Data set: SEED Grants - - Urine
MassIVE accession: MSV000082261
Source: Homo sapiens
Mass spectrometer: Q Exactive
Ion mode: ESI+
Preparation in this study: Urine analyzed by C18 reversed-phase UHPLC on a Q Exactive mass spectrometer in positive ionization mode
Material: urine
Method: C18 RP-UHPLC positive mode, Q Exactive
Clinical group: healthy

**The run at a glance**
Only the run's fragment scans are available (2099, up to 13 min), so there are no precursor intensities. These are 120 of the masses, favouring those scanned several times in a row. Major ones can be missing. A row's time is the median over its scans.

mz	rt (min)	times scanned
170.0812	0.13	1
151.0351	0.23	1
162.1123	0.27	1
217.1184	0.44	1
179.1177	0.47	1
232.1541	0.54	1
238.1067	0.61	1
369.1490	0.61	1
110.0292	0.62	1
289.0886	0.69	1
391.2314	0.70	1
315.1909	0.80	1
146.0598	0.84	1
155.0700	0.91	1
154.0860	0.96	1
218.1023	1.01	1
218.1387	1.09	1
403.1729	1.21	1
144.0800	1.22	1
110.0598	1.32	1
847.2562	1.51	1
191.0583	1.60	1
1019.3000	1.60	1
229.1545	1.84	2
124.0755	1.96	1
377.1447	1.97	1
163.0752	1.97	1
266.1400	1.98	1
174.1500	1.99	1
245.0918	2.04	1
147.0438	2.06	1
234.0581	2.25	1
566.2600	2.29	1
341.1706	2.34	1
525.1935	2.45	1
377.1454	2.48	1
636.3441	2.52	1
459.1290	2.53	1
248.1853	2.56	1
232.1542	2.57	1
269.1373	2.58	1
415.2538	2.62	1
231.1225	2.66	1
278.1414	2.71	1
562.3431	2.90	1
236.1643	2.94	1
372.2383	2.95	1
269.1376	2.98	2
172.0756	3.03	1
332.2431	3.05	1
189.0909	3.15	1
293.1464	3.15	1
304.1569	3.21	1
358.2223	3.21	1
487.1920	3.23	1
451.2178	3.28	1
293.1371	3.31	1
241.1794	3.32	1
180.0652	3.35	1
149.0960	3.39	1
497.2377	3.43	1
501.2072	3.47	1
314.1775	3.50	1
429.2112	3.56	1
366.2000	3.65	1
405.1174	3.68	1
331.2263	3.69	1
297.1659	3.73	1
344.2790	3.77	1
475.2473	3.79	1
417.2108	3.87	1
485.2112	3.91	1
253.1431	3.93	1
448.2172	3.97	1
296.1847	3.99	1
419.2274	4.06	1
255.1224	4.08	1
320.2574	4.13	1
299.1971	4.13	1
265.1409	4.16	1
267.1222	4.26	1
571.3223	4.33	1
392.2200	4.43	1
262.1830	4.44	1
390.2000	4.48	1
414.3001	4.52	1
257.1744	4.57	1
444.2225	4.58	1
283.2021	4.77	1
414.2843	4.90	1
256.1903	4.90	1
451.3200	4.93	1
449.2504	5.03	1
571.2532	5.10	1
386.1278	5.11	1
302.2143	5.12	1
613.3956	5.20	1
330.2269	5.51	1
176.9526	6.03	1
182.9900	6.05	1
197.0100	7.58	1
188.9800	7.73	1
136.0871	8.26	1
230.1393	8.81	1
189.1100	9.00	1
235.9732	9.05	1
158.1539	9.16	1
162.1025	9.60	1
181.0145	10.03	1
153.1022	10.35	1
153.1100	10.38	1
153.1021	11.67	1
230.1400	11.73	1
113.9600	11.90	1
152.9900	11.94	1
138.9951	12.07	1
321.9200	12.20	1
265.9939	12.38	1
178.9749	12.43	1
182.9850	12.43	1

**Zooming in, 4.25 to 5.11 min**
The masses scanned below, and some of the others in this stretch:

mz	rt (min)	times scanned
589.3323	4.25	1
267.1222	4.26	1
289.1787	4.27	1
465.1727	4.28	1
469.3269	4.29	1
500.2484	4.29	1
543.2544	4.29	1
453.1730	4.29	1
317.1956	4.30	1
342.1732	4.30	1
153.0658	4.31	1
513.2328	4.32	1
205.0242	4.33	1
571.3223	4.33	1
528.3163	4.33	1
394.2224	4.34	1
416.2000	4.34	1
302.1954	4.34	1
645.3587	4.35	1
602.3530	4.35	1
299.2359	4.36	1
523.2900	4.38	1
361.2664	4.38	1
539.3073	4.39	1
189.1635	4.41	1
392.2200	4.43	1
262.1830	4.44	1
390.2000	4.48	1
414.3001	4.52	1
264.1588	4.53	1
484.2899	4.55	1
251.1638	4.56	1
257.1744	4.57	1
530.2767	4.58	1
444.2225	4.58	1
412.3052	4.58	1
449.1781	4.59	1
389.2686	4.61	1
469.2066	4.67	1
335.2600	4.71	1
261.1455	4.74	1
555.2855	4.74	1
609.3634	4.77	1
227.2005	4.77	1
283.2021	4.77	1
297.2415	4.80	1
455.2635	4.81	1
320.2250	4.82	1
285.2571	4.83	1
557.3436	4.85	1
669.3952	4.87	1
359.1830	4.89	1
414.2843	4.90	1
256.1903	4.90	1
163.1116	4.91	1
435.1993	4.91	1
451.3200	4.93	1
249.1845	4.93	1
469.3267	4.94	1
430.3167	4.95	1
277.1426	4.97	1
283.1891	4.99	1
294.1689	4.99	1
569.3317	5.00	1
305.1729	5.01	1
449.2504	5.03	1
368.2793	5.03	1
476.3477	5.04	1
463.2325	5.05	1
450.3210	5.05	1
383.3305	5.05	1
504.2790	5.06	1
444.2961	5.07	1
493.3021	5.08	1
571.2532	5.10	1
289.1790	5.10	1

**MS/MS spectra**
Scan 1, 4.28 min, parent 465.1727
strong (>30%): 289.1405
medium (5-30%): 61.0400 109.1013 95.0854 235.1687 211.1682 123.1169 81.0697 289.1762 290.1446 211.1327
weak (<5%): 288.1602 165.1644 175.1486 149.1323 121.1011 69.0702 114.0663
Likely formula C21H30O10 ([M+Na]+, ion C21H30NaO10+).
Fragment ions:
69.0702 C5H9+
81.0697 C6H9+
95.0854 C7H11+
109.1013 C8H13+
121.1011 C9H13+
123.1169 C9H15+
149.1323 C11H17+
165.1644 C12H21+
175.1486 C13H19+
211.1327 C12H19O3+
211.1682 C13H23O2+
235.1687 C15H23O2+
289.1405 C15H22NaO4+
289.1762 C16H26NaO3+

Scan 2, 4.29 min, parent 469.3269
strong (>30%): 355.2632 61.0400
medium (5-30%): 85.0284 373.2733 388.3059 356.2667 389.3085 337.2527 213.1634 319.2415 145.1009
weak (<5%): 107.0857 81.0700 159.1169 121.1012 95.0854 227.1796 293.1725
Likely formula C25H41NO6 ([M+NH4]+, ion C25H45N2O6+).
Fragment ions:
81.0700 C6H9+
85.0284 C4H5O2+
95.0854 C7H11+
107.0857 C8H11+
121.1012 C9H13+
145.1009 C11H13+
159.1169 C12H15+
213.1634 C16H21+
227.1796 C17H23+
319.2415 C24H31+
337.2527 C24H33O+
355.2632 C24H35O2+
373.2733 C24H37O3+
388.3059 C21H42NO5+
Possible structures for C25H41NO6 [M+NH4]+ (probability):
CC(CCC(=O)O)C1CCC2C3C(O)CC4CC(OC(N)=O)CCC4(C)C3CC(O)C12C (in silico), p=22%
other, p=78%

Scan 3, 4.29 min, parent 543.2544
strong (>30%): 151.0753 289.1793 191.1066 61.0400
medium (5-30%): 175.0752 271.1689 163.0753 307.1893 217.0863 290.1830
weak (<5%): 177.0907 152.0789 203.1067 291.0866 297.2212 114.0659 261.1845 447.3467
Formula candidates: C25H39N2O11+, score 0.51. If C25H39N2O11+: assigned product ions: 307.1893 C18H27O4+, 289.1793 C18H25O3+, 271.1689 C18H23O2+, 217.0863 C13H13O3+, 191.1066 C12H15O2+, 177.0907 C11H13O2+, 175.0752 C11H11O2+, 163.0753 C10H11O2+, 151.0753 C9H11O2+. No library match.

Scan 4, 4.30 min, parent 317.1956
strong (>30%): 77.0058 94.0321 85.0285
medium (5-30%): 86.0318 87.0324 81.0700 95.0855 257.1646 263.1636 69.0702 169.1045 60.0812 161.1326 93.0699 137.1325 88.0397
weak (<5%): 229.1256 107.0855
Ion formula C16H29O6+; adduct and structure open. This scan alone may not settle the call. Much of the strong signal is not assigned to this ion.

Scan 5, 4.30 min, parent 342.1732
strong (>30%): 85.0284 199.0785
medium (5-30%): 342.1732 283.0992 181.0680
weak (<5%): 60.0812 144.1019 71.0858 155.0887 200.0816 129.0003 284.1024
Losses from the precursor: C3H9N to 283.0992. Formula candidates: C17H28NO4S+, score 0.88. Top candidate: [M+H]+ of C17H27NO4S. If C17H28NO4S+: assigned product ions: 283.0992 C14H19O4S+, 199.0785 C10H15O2S+, 181.0680 C10H13OS+, 85.0284 C4H5O2+. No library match.

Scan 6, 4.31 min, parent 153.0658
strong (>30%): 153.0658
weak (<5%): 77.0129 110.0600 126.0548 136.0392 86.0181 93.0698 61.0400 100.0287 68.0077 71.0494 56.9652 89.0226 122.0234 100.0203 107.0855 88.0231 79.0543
Likely N1-Methyl-2-pyridone-5-carboxamide, Cn1cc(C(N)=O)ccc1=O (C7H8N2O2, [M+H]+).
Fragment ions:
71.0494 C4H7O+
77.0129 C4HN2+
79.0543 C6H7+
110.0600 C6H8NO+
122.0234 C6H4NO2+
126.0548 C6H8NO2+
136.0392 C7H6NO2+
153.0658 C7H9N2O2+ (precursor)
Possible structures for C7H8N2O2 [M+H]+ (probability):
N1-Methyl-2-pyridone-5-carboxamide, Cn1cc(C(N)=O)ccc1=O, p=86%
other, p=14%

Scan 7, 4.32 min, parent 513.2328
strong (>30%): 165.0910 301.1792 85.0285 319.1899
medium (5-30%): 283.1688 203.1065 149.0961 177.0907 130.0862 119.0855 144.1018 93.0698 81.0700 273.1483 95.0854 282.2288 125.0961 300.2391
Likely formula C25H36O11 ([M+H]+, ion C25H37O11+).
Fragment ions:
81.0700 C6H9+
85.0285 C4H5O2+
93.0698 C7H9+
95.0854 C7H11+
119.0855 C9H11+
125.0961 C8H13O+
149.0961 C10H13O+
165.0910 C10H13O2+
177.0907 C11H13O2+
203.1065 C13H15O2+
273.1483 C17H21O3+
283.1688 C19H23O2+
301.1792 C19H25O3+
319.1899 C19H27O4+

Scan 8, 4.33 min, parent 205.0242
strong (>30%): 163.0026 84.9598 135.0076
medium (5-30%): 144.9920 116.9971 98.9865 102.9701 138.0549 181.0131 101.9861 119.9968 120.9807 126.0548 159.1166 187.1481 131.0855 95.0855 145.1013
Likely calcium adduct ion: CaC3H9N4O4+.

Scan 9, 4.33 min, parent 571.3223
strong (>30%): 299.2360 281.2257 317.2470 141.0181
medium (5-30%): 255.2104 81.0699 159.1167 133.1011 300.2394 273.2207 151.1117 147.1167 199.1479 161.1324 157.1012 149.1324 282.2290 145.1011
Small ions: 161.1324 C12H17+, 159.1167 C12H15+, 157.1012 C12H13+, 151.1117 C10H15O+, 149.1324 C11H17+, 147.1167 C11H15+, 145.1011 C11H13+, 133.1011 C10H13+, 81.0699 C6H9+. Formula candidates: C28H47N2O10+, score 0.38. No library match.

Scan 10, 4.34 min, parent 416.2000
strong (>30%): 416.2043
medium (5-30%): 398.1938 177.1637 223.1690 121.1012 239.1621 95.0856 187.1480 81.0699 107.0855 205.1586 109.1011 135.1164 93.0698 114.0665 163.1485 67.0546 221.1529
Small ions: 163.1485 C12H19+, 135.1164 C10H15+, 121.1012 C9H13+, 109.1011 C8H13+, 107.0855 C8H11+, 95.0856 C7H11+, 93.0698 C7H9+, 81.0699 C6H9+, 67.0546 C5H7+. No confident formula. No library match.

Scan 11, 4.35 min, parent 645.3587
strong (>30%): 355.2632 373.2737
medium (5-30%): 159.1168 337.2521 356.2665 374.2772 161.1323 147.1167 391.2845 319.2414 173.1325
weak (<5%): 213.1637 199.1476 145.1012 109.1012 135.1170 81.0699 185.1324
Small ions: 173.1325 C13H17+, 161.1323 C12H17+, 159.1168 C12H15+, 147.1167 C11H15+. Formula candidates: C31H53N2O12+, score 0.15. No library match.

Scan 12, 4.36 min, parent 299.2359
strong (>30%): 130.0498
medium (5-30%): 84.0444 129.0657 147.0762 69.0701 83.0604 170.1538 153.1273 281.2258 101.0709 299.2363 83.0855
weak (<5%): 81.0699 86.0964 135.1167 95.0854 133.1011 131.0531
Best ion formula, uncertain: C21H31O+. This scan alone may not settle the call. Much of the strong signal is not assigned to this ion.

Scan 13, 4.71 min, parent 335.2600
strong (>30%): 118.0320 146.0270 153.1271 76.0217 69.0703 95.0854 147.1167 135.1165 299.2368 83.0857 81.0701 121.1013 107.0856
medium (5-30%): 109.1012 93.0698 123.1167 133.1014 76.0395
Small ions: 135.1165 C10H15+, 133.1014 C10H13+, 123.1167 C9H15+, 121.1013 C9H13+, 109.1012 C8H13+, 107.0856 C8H11+, 95.0854 C7H11+, 93.0698 C7H9+, 83.0857 C6H11+, 81.0701 C6H9+, 76.0395 C2H6NO2+, 69.0703 C5H9+. No confident formula. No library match.

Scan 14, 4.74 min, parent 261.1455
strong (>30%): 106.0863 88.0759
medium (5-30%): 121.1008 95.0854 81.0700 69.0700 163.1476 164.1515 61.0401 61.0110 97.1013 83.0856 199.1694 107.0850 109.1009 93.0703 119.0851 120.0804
Small ions: 163.1476 C12H19+, 121.1008 C9H13+, 119.0851 C9H11+, 109.1009 C8H13+, 107.0850 C8H11+, 106.0863 C4H12NO2+, 97.1013 C7H13+, 95.0854 C7H11+, 93.0703 C7H9+, 88.0759 C4H10NO+, 83.0856 C6H11+, 81.0700 C6H9+, 69.0700 C5H9+. No confident formula. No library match.

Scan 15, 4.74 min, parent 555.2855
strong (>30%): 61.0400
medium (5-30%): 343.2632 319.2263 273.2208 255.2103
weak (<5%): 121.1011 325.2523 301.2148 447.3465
Formula candidates: C34H39N2O5+, score 0.12. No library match.

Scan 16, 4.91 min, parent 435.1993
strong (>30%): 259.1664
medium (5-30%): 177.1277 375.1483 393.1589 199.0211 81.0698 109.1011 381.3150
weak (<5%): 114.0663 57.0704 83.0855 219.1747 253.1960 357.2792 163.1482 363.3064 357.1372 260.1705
Losses from the precursor: C6H8O6 to 259.1664. Small ions: 109.1011 C8H13+, 81.0698 C6H9+. No confident formula. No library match.

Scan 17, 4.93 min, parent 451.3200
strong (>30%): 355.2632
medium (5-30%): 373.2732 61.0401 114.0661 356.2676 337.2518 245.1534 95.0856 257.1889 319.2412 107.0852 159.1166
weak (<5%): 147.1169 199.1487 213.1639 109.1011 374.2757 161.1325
Best ion formula, uncertain: C30H43O3+. This spectrum alone may not be enough to confirm it.
Fragment ions:
95.0856 C7H11+
107.0852 C8H11+
147.1169 C11H15+
159.1166 C12H15+
199.1487 C15H19+
245.1534 C16H21O2+
257.1889 C18H25O+
319.2412 C24H31+
337.2518 C24H33O+
355.2632 C24H35O2+
373.2732 C24H37O3+

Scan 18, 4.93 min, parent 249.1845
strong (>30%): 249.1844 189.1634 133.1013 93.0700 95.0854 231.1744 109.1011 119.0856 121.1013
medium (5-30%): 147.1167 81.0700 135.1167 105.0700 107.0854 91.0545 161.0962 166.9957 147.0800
Ion formula C16H25O2+; adduct and structure open.
Fragment ions:
81.0700 C6H9+
91.0545 C7H7+
93.0700 C7H9+
95.0854 C7H11+
105.0700 C8H9+
107.0854 C8H11+
109.1011 C8H13+
119.0856 C9H11+
121.1013 C9H13+
133.1013 C10H13+
135.1167 C10H15+
147.0800 C10H11O+
147.1167 C11H15+
161.0962 C11H13O+
189.1634 C14H21+
231.1744 C16H23O+
249.1844 C16H25O2+ (precursor)

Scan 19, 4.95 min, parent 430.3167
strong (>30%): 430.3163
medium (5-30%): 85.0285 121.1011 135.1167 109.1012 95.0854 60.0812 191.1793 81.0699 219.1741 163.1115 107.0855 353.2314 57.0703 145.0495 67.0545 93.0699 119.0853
CAR 16:1;O2, C23H43NO6, [M+H]+; acylcarnitine by its class-specific fragments. Only the carbons, unsaturation and extra oxygens of the chain are known.
Fragment ions:
57.0703 C4H9+
60.0812 C3H10N+
67.0545 C5H7+
81.0699 C6H9+
85.0285 C4H5O2+
93.0699 C7H9+
95.0854 C7H11+
107.0855 C8H11+
109.1012 C8H13+
119.0853 C9H11+
121.1011 C9H13+
135.1167 C10H15+
145.0495 C6H9O4+
163.1115 C11H15O+
191.1793 C14H23+
219.1741 C15H23O+
353.2314 C20H33O5+
430.3163 C23H44NO6+ (precursor)

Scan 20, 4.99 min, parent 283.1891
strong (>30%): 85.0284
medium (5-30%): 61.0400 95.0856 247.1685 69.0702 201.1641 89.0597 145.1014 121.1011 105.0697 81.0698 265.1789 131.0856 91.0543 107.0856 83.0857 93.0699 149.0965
Best ion formula, uncertain: C16H27O4+. Another ion of the same compound would help confirm this.
Fragment ions:
69.0702 C5H9+
81.0698 C6H9+
83.0857 C6H11+
85.0284 C4H5O2+
91.0543 C7H7+
93.0699 C7H9+
95.0856 C7H11+
105.0697 C8H9+
107.0856 C8H11+
121.1011 C9H13+
131.0856 C10H11+
145.1014 C11H13+
149.0965 C10H13O+
201.1641 C15H21+
247.1685 C16H23O2+
265.1789 C16H25O3+

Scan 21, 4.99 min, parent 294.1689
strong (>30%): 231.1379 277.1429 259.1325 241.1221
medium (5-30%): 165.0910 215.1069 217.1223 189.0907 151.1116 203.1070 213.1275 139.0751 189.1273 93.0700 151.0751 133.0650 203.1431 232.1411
Likely formula C16H20O4 ([M+NH4]+, ion C16H24NO4+).
Fragment ions:
93.0700 C7H9+
133.0650 C9H9O+
139.0751 C8H11O2+
151.0751 C9H11O2+
151.1116 C10H15O+
165.0910 C10H13O2+
189.0907 C12H13O2+
189.1273 C13H17O+
203.1070 C13H15O2+
203.1431 C14H19O+
213.1275 C15H17O+
215.1069 C14H15O2+
217.1223 C14H17O2+
231.1379 C15H19O2+
241.1221 C16H17O2+
259.1325 C16H19O3+
277.1429 C16H21O4+
Possible structures for C16H20O4 [M+NH4]+ (probability):
CC1=C(C)C(=O)C(CCC2(C)CCC(=O)O2)=C(C)C1=O, p=24%
CC(=CCC1=C(C)C(=O)C(C)=C(C)C1=O)CCC(=O)O, p=16%
other, p=60%

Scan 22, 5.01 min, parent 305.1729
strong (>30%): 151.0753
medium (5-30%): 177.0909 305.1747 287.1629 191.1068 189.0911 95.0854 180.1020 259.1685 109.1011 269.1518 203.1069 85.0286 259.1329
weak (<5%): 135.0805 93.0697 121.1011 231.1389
Ion formula C18H25O4+; adduct and structure open.
Fragment ions:
85.0286 C4H5O2+
95.0854 C7H11+
109.1011 C8H13+
151.0753 C9H11O2+
177.0909 C11H13O2+
189.0911 C12H13O2+
191.1068 C12H15O2+
203.1069 C13H15O2+
259.1329 C16H19O3+
259.1685 C17H23O2+
287.1629 C18H23O3+
305.1747 C18H25O4+ (precursor)

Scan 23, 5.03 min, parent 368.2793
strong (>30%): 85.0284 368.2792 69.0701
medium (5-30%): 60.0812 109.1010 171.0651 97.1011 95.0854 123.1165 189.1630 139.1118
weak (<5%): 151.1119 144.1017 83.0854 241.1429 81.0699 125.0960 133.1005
CAR 14:2, C21H37NO4, [M+H]+; acylcarnitine by its class-specific fragments.
Fragment ions:
60.0812 C3H10N+
69.0701 C5H9+
81.0699 C6H9+
83.0854 C6H11+
85.0284 C4H5O2+
95.0854 C7H11+
97.1011 C7H13+
109.1010 C8H13+
123.1165 C9H15+
139.1118 C9H15O+
144.1017 C7H14NO2+
151.1119 C10H15O+
171.0651 C8H11O4+
189.1630 C14H21+
241.1429 C13H21O4+
368.2792 C21H38NO4+ (precursor)

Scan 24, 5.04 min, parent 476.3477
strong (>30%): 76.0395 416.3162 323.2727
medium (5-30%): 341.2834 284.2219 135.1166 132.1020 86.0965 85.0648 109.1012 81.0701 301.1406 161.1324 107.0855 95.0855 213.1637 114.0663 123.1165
Likely formula C27H45N3O4 ([M+H]+, ion C27H46N3O4+). This scan alone may not settle the call.
Fragment ions:
76.0395 C2H6NO2+
81.0701 C6H9+
85.0648 C5H9O+
86.0965 C5H12N+
95.0855 C7H11+
107.0855 C8H11+
109.1012 C8H13+
114.0663 C4H8N3O+
123.1165 C9H15+
132.1020 C6H14NO2+
135.1166 C10H15+
161.1324 C12H17+
213.1637 C16H21+
284.2219 C16H30NO3+
323.2727 C24H35+
341.2834 C24H37O+
416.3162 C26H42NO3+
Possible structures for C27H45N3O4 [M+H]+ (probability):
CC(CCC(=O)NCC(=O)O)C1CCC2C3CCC4CC(NC(N)=O)CCC4(C)C3CCC12C (in silico), p=12%
other, p=88%

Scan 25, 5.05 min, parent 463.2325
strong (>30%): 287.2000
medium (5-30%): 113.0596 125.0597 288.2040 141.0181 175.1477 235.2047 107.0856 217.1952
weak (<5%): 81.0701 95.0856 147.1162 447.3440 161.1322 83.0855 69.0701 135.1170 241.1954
Best ion formula, uncertain: C25H35O8+.
Fragment ions:
81.0701 C6H9+
95.0856 C7H11+
107.0856 C8H11+
113.0596 C6H9O2+
125.0597 C7H9O2+
141.0181 C6H5O4+
175.1477 C13H19+
217.1952 C16H25+
235.2047 C16H27O+
287.2000 C19H27O2+

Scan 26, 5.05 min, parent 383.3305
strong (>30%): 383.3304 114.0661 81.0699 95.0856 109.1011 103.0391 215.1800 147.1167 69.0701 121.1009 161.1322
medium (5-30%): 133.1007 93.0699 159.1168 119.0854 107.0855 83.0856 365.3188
Ion formula C27H43O+; adduct and structure open.
Fragment ions:
69.0701 C5H9+
81.0699 C6H9+
83.0856 C6H11+
93.0699 C7H9+
95.0856 C7H11+
107.0855 C8H11+
109.1011 C8H13+
119.0854 C9H11+
121.1009 C9H13+
133.1007 C10H13+
147.1167 C11H15+
159.1168 C12H15+
161.1322 C12H17+
215.1800 C16H23+
365.3188 C27H41+
383.3304 C27H43O+ (precursor)

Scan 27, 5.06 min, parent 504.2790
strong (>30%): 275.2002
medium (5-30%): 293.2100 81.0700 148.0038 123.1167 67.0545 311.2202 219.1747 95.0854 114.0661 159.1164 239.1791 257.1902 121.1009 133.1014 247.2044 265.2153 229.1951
Ion formula C24H42NO10+; adduct and structure open.
Fragment ions:
67.0545 C5H7+
81.0700 C6H9+
95.0854 C7H11+
121.1009 C9H13+
123.1167 C9H15+
133.1014 C10H13+
159.1164 C12H15+
219.1747 C15H23O+
229.1951 C17H25+
239.1791 C18H23+
247.2044 C17H27O+
257.1902 C18H25O+
265.2153 C17H29O2+
275.2002 C18H27O2+
293.2100 C18H29O3+
311.2202 C18H31O4+

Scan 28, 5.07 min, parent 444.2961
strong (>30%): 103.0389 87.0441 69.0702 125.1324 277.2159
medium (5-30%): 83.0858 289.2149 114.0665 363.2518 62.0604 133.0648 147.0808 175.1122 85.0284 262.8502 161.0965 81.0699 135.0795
Best ion formula, uncertain: C23H42NO7+.
Fragment ions:
69.0702 C5H9+
81.0699 C6H9+
83.0858 C6H11+
85.0284 C4H5O2+
87.0441 C4H7O2+
103.0389 C4H7O3+
125.1324 C9H17+
133.0648 C9H9O+
135.0795 C9H11O+
147.0808 C10H11O+
161.0965 C11H13O+
175.1122 C12H15O+
277.2159 C18H29O2+
363.2518 C22H35O4+

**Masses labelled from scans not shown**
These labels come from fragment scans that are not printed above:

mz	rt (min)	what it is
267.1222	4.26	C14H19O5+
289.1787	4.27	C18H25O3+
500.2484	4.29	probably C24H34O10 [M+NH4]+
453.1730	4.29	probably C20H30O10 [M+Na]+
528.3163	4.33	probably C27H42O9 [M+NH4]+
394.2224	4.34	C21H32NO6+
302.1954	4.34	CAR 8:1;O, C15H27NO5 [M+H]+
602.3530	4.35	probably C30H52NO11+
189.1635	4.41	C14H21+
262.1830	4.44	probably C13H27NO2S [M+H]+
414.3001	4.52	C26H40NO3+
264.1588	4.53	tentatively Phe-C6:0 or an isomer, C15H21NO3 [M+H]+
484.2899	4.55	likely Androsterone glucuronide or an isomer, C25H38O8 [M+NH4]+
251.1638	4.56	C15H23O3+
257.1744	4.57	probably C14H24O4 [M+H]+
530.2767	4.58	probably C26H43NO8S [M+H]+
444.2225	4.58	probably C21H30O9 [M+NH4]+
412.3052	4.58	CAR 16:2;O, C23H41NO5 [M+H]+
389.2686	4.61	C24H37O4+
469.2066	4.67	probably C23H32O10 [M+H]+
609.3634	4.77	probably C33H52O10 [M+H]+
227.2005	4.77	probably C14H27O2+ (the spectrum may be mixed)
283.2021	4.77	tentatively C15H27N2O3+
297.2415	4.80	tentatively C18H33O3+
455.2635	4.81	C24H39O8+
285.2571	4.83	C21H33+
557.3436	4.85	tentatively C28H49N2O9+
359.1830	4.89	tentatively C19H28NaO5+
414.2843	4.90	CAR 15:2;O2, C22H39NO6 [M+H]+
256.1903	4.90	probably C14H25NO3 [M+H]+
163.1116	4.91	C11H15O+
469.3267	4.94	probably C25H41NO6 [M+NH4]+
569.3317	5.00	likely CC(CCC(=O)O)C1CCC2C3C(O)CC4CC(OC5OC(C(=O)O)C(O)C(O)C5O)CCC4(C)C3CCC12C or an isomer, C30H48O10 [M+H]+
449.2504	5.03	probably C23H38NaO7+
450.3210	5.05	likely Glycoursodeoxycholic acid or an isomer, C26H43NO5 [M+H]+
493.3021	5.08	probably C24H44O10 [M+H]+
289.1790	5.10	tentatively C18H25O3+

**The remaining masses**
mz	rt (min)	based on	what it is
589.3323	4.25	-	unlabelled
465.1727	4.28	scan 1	probably C21H30O10 [M+Na]+
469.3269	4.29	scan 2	probably C25H41NO6 [M+NH4]+
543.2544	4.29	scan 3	unlabelled
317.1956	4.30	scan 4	probably C16H29O6+ (the spectrum may be mixed)
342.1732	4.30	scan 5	unlabelled
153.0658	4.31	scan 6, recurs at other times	likely N1-Methyl-2-pyridone-5-carboxamide, C7H8N2O2 [M+H]+ (perhaps background, or a peak's tail)
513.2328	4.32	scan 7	probably C25H36O11 [M+H]+
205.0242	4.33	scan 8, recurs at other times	probably a calcium adduct ion (perhaps background, or a peak's tail)
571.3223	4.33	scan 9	unlabelled
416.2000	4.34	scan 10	unlabelled
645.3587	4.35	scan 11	unlabelled
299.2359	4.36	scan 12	tentatively C21H31O+ (the spectrum may be mixed)
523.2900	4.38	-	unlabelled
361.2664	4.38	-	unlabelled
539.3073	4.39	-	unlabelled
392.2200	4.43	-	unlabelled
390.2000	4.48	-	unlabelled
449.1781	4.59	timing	probably [M+Na]+ of the molecule that gives 444.2225 (C21H30O9)
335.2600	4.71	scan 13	unlabelled
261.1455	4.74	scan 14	unlabelled
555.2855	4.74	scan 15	unlabelled
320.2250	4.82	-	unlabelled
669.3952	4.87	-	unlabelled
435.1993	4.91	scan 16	unlabelled
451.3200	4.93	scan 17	tentatively C30H43O3+
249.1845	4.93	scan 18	C16H25O2+
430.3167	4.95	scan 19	CAR 16:1;O2, C23H43NO6 [M+H]+
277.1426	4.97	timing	probably [M+H]+ of the molecule that gives 294.1689 (C16H20O4)
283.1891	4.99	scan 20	tentatively C16H27O4+
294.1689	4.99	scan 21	probably C16H20O4 [M+NH4]+
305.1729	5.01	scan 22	C18H25O4+
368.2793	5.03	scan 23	CAR 14:2, C21H37NO4 [M+H]+
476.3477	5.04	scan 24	probably C27H45N3O4 [M+H]+
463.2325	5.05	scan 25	tentatively C25H35O8+
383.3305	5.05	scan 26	C27H43O+
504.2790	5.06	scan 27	C24H42NO10+
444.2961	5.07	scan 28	tentatively C23H42NO7+
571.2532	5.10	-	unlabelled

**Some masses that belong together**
- At 4.58 min, 2 masses probably come from one molecule, C21H30O9: 444.2225 [M+NH4]+ and 449.1781 [M+Na]+.
- At 4.99 min, 2 masses probably come from one molecule, C16H20O4: 294.1689 [M+NH4]+ and 277.1426 [M+H]+.